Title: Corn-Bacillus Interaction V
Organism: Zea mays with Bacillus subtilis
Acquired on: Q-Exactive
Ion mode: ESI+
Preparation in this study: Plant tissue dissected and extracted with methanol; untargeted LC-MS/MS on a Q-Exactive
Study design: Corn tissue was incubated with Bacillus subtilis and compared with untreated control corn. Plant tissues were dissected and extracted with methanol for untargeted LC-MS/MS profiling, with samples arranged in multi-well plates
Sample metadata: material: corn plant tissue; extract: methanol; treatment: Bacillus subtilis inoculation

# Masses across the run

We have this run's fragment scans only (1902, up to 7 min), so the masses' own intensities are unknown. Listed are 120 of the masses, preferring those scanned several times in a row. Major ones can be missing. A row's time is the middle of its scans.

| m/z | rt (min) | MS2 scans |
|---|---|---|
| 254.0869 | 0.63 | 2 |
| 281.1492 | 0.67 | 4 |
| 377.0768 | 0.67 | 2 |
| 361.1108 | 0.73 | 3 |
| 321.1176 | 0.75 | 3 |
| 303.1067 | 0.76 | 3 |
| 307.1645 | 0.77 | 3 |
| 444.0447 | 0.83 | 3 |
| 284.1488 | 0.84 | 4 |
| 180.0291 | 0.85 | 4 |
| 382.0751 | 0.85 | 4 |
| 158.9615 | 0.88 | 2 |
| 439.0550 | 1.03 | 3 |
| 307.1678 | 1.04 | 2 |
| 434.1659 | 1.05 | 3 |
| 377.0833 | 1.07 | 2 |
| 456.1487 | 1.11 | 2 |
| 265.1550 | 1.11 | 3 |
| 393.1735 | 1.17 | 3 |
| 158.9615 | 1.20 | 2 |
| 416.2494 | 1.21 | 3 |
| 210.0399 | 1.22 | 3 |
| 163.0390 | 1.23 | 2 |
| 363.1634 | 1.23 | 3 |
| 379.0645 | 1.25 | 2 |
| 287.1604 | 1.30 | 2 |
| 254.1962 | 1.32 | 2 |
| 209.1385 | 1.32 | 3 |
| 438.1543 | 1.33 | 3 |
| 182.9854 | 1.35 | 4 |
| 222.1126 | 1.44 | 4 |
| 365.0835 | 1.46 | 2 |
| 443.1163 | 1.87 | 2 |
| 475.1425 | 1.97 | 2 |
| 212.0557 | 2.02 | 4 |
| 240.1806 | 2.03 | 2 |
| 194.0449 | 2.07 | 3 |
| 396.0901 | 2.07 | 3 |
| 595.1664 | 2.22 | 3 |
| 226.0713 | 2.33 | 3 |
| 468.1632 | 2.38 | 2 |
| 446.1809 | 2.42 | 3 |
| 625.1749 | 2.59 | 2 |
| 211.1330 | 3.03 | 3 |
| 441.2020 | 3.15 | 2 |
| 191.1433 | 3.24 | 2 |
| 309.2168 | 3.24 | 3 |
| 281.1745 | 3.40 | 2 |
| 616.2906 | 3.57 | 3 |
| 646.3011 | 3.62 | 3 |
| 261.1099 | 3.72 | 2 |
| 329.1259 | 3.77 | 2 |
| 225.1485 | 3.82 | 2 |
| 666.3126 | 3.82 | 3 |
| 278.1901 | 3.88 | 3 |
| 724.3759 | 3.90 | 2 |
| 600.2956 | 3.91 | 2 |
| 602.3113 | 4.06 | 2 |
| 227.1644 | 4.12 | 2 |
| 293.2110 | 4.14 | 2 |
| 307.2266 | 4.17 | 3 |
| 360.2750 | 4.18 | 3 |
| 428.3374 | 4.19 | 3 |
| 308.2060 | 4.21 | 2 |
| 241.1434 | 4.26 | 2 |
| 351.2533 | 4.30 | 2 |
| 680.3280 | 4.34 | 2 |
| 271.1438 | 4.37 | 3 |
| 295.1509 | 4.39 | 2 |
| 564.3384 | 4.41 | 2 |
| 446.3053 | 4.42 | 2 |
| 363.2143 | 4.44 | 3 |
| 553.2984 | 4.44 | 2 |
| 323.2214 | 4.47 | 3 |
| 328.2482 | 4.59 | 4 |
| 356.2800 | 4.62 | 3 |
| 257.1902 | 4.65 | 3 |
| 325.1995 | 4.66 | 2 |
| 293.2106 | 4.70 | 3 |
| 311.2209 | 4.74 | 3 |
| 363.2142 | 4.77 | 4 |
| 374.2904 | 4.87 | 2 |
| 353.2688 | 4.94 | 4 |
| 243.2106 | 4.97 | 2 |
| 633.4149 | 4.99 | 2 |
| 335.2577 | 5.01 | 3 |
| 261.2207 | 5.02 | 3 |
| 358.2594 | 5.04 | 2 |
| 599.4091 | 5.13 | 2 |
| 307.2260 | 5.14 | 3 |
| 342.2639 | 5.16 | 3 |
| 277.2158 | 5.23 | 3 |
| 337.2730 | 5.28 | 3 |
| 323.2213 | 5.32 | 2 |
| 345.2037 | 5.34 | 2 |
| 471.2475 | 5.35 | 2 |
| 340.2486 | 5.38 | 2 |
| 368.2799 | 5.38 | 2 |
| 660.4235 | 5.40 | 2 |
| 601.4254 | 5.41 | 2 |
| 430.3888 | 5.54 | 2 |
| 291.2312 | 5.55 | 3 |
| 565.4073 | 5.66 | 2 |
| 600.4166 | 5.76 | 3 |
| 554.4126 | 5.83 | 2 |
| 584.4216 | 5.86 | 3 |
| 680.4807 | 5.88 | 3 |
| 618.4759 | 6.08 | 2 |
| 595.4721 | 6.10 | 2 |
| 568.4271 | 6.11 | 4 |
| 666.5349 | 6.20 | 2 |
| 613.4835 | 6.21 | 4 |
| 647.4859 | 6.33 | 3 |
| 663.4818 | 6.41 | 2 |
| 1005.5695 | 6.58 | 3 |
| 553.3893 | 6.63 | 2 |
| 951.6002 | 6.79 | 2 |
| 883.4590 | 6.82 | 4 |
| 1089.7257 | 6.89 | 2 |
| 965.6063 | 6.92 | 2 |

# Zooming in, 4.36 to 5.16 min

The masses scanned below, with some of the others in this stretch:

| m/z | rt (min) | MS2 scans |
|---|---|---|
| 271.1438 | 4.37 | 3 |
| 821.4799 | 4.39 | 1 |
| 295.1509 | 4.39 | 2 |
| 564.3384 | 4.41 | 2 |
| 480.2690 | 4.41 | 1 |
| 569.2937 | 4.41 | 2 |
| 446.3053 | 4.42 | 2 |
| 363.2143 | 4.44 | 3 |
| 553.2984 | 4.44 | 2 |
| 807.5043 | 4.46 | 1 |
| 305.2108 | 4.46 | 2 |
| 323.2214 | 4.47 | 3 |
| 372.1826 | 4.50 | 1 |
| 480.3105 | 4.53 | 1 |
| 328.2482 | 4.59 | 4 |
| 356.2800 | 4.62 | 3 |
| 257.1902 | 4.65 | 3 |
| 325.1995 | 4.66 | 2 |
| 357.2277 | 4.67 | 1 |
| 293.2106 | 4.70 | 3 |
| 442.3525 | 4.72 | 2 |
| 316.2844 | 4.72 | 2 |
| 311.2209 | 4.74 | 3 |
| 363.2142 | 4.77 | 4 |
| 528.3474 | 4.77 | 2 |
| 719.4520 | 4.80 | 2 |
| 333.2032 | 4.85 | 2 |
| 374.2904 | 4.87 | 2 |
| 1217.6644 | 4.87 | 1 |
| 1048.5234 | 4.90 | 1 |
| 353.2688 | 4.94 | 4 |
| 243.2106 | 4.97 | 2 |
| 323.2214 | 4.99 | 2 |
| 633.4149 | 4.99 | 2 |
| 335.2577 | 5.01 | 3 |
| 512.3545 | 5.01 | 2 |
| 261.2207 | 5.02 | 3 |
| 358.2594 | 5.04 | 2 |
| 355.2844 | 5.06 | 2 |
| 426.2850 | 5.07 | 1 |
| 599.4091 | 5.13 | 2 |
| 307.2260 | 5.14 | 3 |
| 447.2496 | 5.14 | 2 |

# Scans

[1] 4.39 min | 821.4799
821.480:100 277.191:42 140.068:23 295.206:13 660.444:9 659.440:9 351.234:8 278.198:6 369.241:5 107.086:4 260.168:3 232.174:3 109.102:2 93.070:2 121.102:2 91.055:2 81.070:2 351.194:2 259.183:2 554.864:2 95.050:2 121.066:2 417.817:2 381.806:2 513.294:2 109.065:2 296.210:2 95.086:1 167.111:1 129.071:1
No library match. No formula scored well. Small ions: 109.102 C8H13+, 107.086 C8H11+, 93.070 C7H9+, 91.055 C7H7+.

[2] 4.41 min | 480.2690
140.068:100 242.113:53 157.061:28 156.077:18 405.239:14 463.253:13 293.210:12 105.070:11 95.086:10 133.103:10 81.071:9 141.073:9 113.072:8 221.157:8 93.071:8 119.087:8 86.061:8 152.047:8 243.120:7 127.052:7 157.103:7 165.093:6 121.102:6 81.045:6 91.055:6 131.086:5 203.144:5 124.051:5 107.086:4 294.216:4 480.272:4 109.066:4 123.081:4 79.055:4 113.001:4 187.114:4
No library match. No formula scored well. Neutral losses: C2H5NO2 to 405.239. Small ions: 131.086 C10H11+, 113.072 C5H9N2O+, 105.070 C8H9+, 95.086 C7H11+, 93.071 C7H9+, 91.055 C7H7+, 86.061 C4H8NO+, 81.071 C6H9+, 81.045 C4H5N2+.

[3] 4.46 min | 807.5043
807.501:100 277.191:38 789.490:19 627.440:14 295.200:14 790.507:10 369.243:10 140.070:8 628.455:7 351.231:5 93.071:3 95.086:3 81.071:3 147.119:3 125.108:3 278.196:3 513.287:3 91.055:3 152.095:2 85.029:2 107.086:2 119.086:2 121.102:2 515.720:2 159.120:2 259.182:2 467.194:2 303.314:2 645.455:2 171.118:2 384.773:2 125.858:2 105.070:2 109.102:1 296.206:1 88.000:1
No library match. No formula scored well. Neutral losses: C6H12O6 to 627.440. Small ions: 125.108 C7H13N2+, 119.086 C9H11+, 107.086 C8H11+, 95.086 C7H11+, 93.071 C7H9+, 91.055 C7H7+, 85.029 C4H5O2+, 81.071 C6H9+.

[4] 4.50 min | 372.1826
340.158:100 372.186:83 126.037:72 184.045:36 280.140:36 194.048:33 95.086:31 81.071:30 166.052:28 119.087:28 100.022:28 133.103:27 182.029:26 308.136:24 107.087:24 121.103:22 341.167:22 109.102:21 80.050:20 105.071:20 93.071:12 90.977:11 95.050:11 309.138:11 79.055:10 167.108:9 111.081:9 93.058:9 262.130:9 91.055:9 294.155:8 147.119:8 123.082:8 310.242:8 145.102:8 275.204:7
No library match. No formula scored well. Neutral losses: CH4O to 340.158. Small ions: 111.081 C7H11O+, 109.102 C8H13+, 105.071 C8H9+, 95.086 C7H11+, 95.050 C6H7O+, 93.071 C7H9+, 91.055 C7H7+, 81.071 C6H9+, 80.050 C5H6N+, 79.055 C6H7+.

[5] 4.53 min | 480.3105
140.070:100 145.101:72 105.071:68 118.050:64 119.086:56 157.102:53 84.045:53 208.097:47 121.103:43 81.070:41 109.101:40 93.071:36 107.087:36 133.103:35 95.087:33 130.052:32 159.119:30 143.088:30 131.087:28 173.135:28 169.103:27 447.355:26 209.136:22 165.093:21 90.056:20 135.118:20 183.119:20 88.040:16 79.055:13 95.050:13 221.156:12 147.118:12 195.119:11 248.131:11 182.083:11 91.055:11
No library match. No formula scored well. Small ions: 157.102 C12H13+, 145.101 C11H13+, 119.086 C9H11+, 118.050 C4H8NO3+, 109.101 C8H13+, 95.087 C7H11+, 95.050 C6H7O+, 93.071 C7H9+, 91.055 C7H7+, 90.056 C3H8NO2+, 88.040 C3H6NO2+, 84.045 C4H6NO+, 81.070 C6H9+, 79.055 C6H7+. Possible markers: 84.045 (glutamate or glutamine fragment).

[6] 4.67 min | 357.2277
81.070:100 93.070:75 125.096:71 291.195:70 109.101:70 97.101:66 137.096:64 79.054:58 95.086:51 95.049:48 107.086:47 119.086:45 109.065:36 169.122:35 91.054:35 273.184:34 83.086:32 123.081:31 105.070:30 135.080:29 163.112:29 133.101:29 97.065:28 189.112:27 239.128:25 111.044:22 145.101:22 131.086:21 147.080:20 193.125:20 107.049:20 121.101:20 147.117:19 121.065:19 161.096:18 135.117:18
C19H33O6+; most likely C19H32O6 as [M+H]+. No structure assigned.
Annotated peaks: m/z 79.054 C6H7+; m/z 81.070 C6H9+; m/z 83.086 C6H11+; m/z 91.054 C7H7+; m/z 93.070 C7H9+; m/z 95.049 C6H7O+; m/z 95.086 C7H11+; m/z 97.065 C6H9O+; m/z 97.101 C7H13+; m/z 105.070 C8H9+; m/z 107.049 C7H7O+; m/z 107.086 C8H11+; m/z 109.065 C7H9O+; m/z 109.101 C8H13+; m/z 111.044 C6H7O2+; m/z 119.086 C9H11+; m/z 121.065 C8H9O+; m/z 123.081 C8H11O+; m/z 125.096 C8H13O+; m/z 131.086 C10H11+; m/z 135.080 C9H11O+; m/z 135.117 C10H15+; m/z 137.096 C9H13O+; m/z 145.101 C11H13+; m/z 147.080 C10H11O+; m/z 147.117 C11H15+; m/z 161.096 C11H13O+; m/z 163.112 C11H15O+; m/z 169.122 C10H17O2+; m/z 189.112 C9H17O4+; m/z 239.128 C13H19O4+; m/z 273.184 C18H25O2+; m/z 291.195 C18H27O3+

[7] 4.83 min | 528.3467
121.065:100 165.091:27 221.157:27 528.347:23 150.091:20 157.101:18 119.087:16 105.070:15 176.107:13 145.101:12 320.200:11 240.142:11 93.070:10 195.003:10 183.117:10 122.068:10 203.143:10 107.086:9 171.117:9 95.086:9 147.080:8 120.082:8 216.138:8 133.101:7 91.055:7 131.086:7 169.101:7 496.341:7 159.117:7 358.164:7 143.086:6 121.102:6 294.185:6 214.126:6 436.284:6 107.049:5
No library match. No formula scored well. Small ions: 171.117 C13H15+, 169.101 C13H13+, 159.117 C12H15+, 157.101 C12H13+, 145.101 C11H13+, 143.086 C11H11+, 131.086 C10H11+, 107.086 C8H11+, 105.070 C8H9+, 95.086 C7H11+, 93.070 C7H9+, 91.055 C7H7+.

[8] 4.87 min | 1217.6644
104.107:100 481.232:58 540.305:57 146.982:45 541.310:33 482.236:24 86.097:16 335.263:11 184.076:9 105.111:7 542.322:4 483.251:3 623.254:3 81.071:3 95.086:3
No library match. No formula scored well. Small ions: 104.107 C5H14NO+, 86.097 C5H12N+. Possible markers: 104.107 (choline).

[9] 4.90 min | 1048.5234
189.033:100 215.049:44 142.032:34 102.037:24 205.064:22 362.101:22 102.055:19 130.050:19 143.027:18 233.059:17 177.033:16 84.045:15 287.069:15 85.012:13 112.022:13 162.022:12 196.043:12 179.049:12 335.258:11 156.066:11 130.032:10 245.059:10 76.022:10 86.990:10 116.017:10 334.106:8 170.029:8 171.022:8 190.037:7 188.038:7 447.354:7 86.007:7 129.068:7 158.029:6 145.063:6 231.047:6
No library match. No formula scored well. Small ions: 130.050 C5H8NO3+, 102.055 C4H8NO2+, 84.045 C4H6NO+. Possible markers: 84.045 (glutamate or glutamine fragment).

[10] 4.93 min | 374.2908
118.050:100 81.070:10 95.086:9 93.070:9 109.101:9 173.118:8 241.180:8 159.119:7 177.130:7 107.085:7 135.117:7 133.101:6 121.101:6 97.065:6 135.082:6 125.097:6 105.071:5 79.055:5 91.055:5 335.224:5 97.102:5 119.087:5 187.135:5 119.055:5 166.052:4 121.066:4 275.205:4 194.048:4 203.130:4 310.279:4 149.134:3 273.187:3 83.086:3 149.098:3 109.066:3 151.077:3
The ion is C20H40NO5+. A better scan would help confirm this.
Annotated peaks: m/z 79.055 C6H7+; m/z 81.070 C6H9+; m/z 91.055 C7H7+; m/z 93.070 C7H9+; m/z 95.086 C7H11+; m/z 97.065 C6H9O+; m/z 97.102 C7H13+; m/z 107.085 C8H11+; m/z 109.101 C8H13+; m/z 135.117 C10H15+; m/z 173.118 C9H17O3+; m/z 241.180 C14H25O3+

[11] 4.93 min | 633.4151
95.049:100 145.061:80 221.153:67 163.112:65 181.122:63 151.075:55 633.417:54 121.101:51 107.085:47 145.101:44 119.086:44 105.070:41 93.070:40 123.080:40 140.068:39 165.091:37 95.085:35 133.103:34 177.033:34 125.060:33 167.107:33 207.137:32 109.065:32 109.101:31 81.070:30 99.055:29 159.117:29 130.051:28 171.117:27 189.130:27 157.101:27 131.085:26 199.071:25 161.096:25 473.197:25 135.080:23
Ion formula probably C40H57O6+.
Annotated peaks: m/z 81.070 C6H9+; m/z 93.070 C7H9+; m/z 95.049 C6H7O+; m/z 95.085 C7H11+; m/z 105.070 C8H9+; m/z 107.085 C8H11+; m/z 109.065 C7H9O+; m/z 109.101 C8H13+; m/z 119.086 C9H11+; m/z 123.080 C8H11O+; m/z 125.060 C7H9O2+; m/z 131.085 C10H11+; m/z 135.080 C9H11O+; m/z 145.101 C11H13+; m/z 151.075 C9H11O2+; m/z 157.101 C12H13+; m/z 159.117 C12H15+; m/z 161.096 C11H13O+; m/z 163.112 C11H15O+; m/z 165.091 C10H13O2+; m/z 167.107 C10H15O2+; m/z 171.117 C13H15+; m/z 181.122 C11H17O2+; m/z 207.137 C13H19O2+; m/z 221.153 C14H21O2+; m/z 633.417 C40H57O6+ (precursor)

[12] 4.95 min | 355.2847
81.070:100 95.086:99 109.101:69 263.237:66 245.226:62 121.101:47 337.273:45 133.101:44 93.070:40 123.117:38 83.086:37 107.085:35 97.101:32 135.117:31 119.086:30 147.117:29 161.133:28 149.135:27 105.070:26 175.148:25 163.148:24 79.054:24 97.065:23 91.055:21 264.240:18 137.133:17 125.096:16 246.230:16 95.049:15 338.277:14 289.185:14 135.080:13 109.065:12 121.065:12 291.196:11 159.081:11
C21H39O4+; most likely C21H38O4 as [M+H]+. No structure assigned.
Annotated peaks: m/z 79.054 C6H7+; m/z 81.070 C6H9+; m/z 83.086 C6H11+; m/z 91.055 C7H7+; m/z 93.070 C7H9+; m/z 95.049 C6H7O+; m/z 95.086 C7H11+; m/z 97.065 C6H9O+; m/z 97.101 C7H13+; m/z 105.070 C8H9+; m/z 107.085 C8H11+; m/z 109.065 C7H9O+; m/z 109.101 C8H13+; m/z 119.086 C9H11+; m/z 121.065 C8H9O+; m/z 123.117 C9H15+; m/z 125.096 C8H13O+; m/z 135.080 C9H11O+; m/z 135.117 C10H15+; m/z 137.133 C10H17+; m/z 147.117 C11H15+; m/z 159.081 C11H11O+; m/z 161.133 C12H17+; m/z 163.148 C12H19+; m/z 175.148 C13H19+; m/z 245.226 C18H29+; m/z 263.237 C18H31O+; m/z 337.273 C21H37O3+

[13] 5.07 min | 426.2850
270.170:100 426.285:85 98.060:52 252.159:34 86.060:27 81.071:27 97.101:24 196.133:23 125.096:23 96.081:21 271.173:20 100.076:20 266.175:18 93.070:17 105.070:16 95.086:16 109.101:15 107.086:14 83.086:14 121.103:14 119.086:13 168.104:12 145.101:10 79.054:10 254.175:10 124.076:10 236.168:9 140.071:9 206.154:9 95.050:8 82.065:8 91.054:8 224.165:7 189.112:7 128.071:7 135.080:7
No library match. Ranked ion formulas (unconfirmed): C23H40NO6+ 0.58. Under C23H40NO6+: fragment formulas: 270.170 C14H24NO4+, 266.175 C15H24NO3+, 254.175 C14H24NO3+, 252.159 C14H22NO3+, 224.165 C13H22NO2+, 206.154 C13H20NO+, 196.133 C11H18NO2+, 189.112 C9H17O4+, 145.101 C11H13+, 140.071 C7H10NO2+, 135.080 C9H11O+, 128.071 C6H10NO2+, 125.096 C8H13O+, 124.076 C7H10NO+, 119.086 C9H11+, 109.101 C8H13+, 107.086 C8H11+, 105.070 C8H9+, 100.076 C5H10NO+, 98.060 C5H8NO+, 97.101 C7H13+, 96.081 C6H10N+, 95.086 C7H11+, 95.050 C6H7O+, 93.070 C7H9+, 91.054 C7H7+, 86.060 C4H8NO+, 83.086 C6H11+, 82.065 C5H8N+, 81.071 C6H9+, 79.054 C6H7+.

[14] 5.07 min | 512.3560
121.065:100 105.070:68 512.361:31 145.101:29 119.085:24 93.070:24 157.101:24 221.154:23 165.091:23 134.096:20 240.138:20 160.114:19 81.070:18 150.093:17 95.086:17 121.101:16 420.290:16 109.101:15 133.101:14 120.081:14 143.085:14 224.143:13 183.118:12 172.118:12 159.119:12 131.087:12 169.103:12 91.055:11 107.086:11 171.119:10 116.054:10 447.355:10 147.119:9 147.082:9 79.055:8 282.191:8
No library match. No formula scored well. Small ions: 157.101 C12H13+, 145.101 C11H13+, 143.085 C11H11+, 134.096 C9H12N+, 120.081 C8H10N+, 119.085 C9H11+, 109.101 C8H13+, 107.086 C8H11+, 105.070 C8H9+, 95.086 C7H11+, 93.070 C7H9+, 91.055 C7H7+, 81.070 C6H9+, 79.055 C6H7+.

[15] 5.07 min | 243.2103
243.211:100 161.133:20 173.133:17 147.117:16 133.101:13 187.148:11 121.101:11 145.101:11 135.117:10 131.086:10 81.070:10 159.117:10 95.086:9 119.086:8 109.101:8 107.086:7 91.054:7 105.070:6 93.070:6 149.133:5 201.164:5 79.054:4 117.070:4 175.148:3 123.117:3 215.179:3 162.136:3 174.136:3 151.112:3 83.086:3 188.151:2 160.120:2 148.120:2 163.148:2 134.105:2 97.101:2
The ion is C18H27+.
Annotated peaks: m/z 79.054 C6H7+; m/z 81.070 C6H9+; m/z 83.086 C6H11+; m/z 91.054 C7H7+; m/z 93.070 C7H9+; m/z 95.086 C7H11+; m/z 97.101 C7H13+; m/z 105.070 C8H9+; m/z 107.086 C8H11+; m/z 109.101 C8H13+; m/z 117.070 C9H9+; m/z 119.086 C9H11+; m/z 123.117 C9H15+; m/z 131.086 C10H11+; m/z 135.117 C10H15+; m/z 145.101 C11H13+; m/z 147.117 C11H15+; m/z 149.133 C11H17+; m/z 159.117 C12H15+; m/z 161.133 C12H17+; m/z 163.148 C12H19+; m/z 173.133 C13H17+; m/z 175.148 C13H19+; m/z 187.148 C14H19+; m/z 201.164 C15H21+; m/z 215.179 C16H23+; m/z 243.211 C18H27+ (precursor)

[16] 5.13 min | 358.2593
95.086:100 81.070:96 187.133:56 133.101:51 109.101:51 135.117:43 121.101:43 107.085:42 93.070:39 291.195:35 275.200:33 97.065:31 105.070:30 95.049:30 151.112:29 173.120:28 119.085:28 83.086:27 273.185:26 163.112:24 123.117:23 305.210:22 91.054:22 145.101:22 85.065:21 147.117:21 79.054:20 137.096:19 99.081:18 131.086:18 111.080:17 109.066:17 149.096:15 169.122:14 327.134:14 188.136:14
The ion is C19H36NO5+.
Annotated peaks: m/z 79.054 C6H7+; m/z 81.070 C6H9+; m/z 83.086 C6H11+; m/z 85.065 C5H9O+; m/z 91.054 C7H7+; m/z 93.070 C7H9+; m/z 95.049 C6H7O+; m/z 95.086 C7H11+; m/z 97.065 C6H9O+; m/z 99.081 C6H11O+; m/z 105.070 C8H9+; m/z 107.085 C8H11+; m/z 109.101 C8H13+; m/z 111.080 C7H11O+; m/z 119.085 C9H11+; m/z 123.117 C9H15+; m/z 131.086 C10H11+; m/z 135.117 C10H15+; m/z 137.096 C9H13O+; m/z 145.101 C11H13+; m/z 147.117 C11H15+; m/z 149.096 C10H13O+; m/z 151.112 C10H15O+; m/z 163.112 C11H15O+; m/z 169.122 C10H17O2+; m/z 173.120 C12H15N+•; m/z 187.133 C10H19O3+; m/z 273.185 C18H25O2+; m/z 275.200 C18H27O2+; m/z 291.195 C18H27O3+; m/z 305.210 C19H29O3+

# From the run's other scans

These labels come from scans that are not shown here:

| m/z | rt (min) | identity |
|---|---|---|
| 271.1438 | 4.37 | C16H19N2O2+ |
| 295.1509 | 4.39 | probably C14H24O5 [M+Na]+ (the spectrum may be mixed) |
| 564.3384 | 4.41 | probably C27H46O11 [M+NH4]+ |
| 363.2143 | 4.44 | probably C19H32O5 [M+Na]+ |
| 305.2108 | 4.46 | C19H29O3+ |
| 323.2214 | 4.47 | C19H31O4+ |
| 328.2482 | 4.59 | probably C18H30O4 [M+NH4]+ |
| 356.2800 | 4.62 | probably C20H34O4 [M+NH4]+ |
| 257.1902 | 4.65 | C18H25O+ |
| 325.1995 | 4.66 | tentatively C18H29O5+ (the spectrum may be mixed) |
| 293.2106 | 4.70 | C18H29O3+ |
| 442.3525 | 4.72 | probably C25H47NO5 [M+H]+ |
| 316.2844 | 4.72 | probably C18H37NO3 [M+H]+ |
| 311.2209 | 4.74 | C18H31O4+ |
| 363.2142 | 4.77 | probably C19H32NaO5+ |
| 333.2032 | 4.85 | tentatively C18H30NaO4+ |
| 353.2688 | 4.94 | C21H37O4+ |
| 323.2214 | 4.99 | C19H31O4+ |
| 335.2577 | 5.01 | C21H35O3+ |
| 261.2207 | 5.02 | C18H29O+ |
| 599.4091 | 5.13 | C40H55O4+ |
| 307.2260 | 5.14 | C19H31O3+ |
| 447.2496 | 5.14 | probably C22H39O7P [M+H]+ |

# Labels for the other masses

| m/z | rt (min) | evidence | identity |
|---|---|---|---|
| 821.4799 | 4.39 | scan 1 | unassigned |
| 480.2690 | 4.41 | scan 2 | unassigned |
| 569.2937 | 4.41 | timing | probably [M+Na]+ of the molecule that gives 564.3384 (C27H46O11) |
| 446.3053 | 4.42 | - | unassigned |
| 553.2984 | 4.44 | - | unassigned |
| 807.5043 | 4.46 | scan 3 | unassigned |
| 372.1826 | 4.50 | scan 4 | unassigned |
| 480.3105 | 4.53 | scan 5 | unassigned |
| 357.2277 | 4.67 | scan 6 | probably C19H32O6 [M+H]+ |
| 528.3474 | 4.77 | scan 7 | unassigned |
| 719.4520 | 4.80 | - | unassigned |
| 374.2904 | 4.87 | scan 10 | probably C20H40NO5+ |
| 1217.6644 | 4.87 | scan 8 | unassigned |
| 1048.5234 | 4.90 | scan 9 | unassigned |
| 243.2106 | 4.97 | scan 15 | C18H27+ |
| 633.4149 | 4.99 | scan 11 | tentatively C40H57O6+ |
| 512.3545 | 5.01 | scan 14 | unassigned |
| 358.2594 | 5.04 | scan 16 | C19H36NO5+ |
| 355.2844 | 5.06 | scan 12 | probably C21H38O4 [M+H]+ |
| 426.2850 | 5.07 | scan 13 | unassigned |

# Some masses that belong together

- At 4.41 min, 2 masses probably come from one molecule, C27H46O11: 564.3384 [M+NH4]+ and 569.2937 [M+Na]+.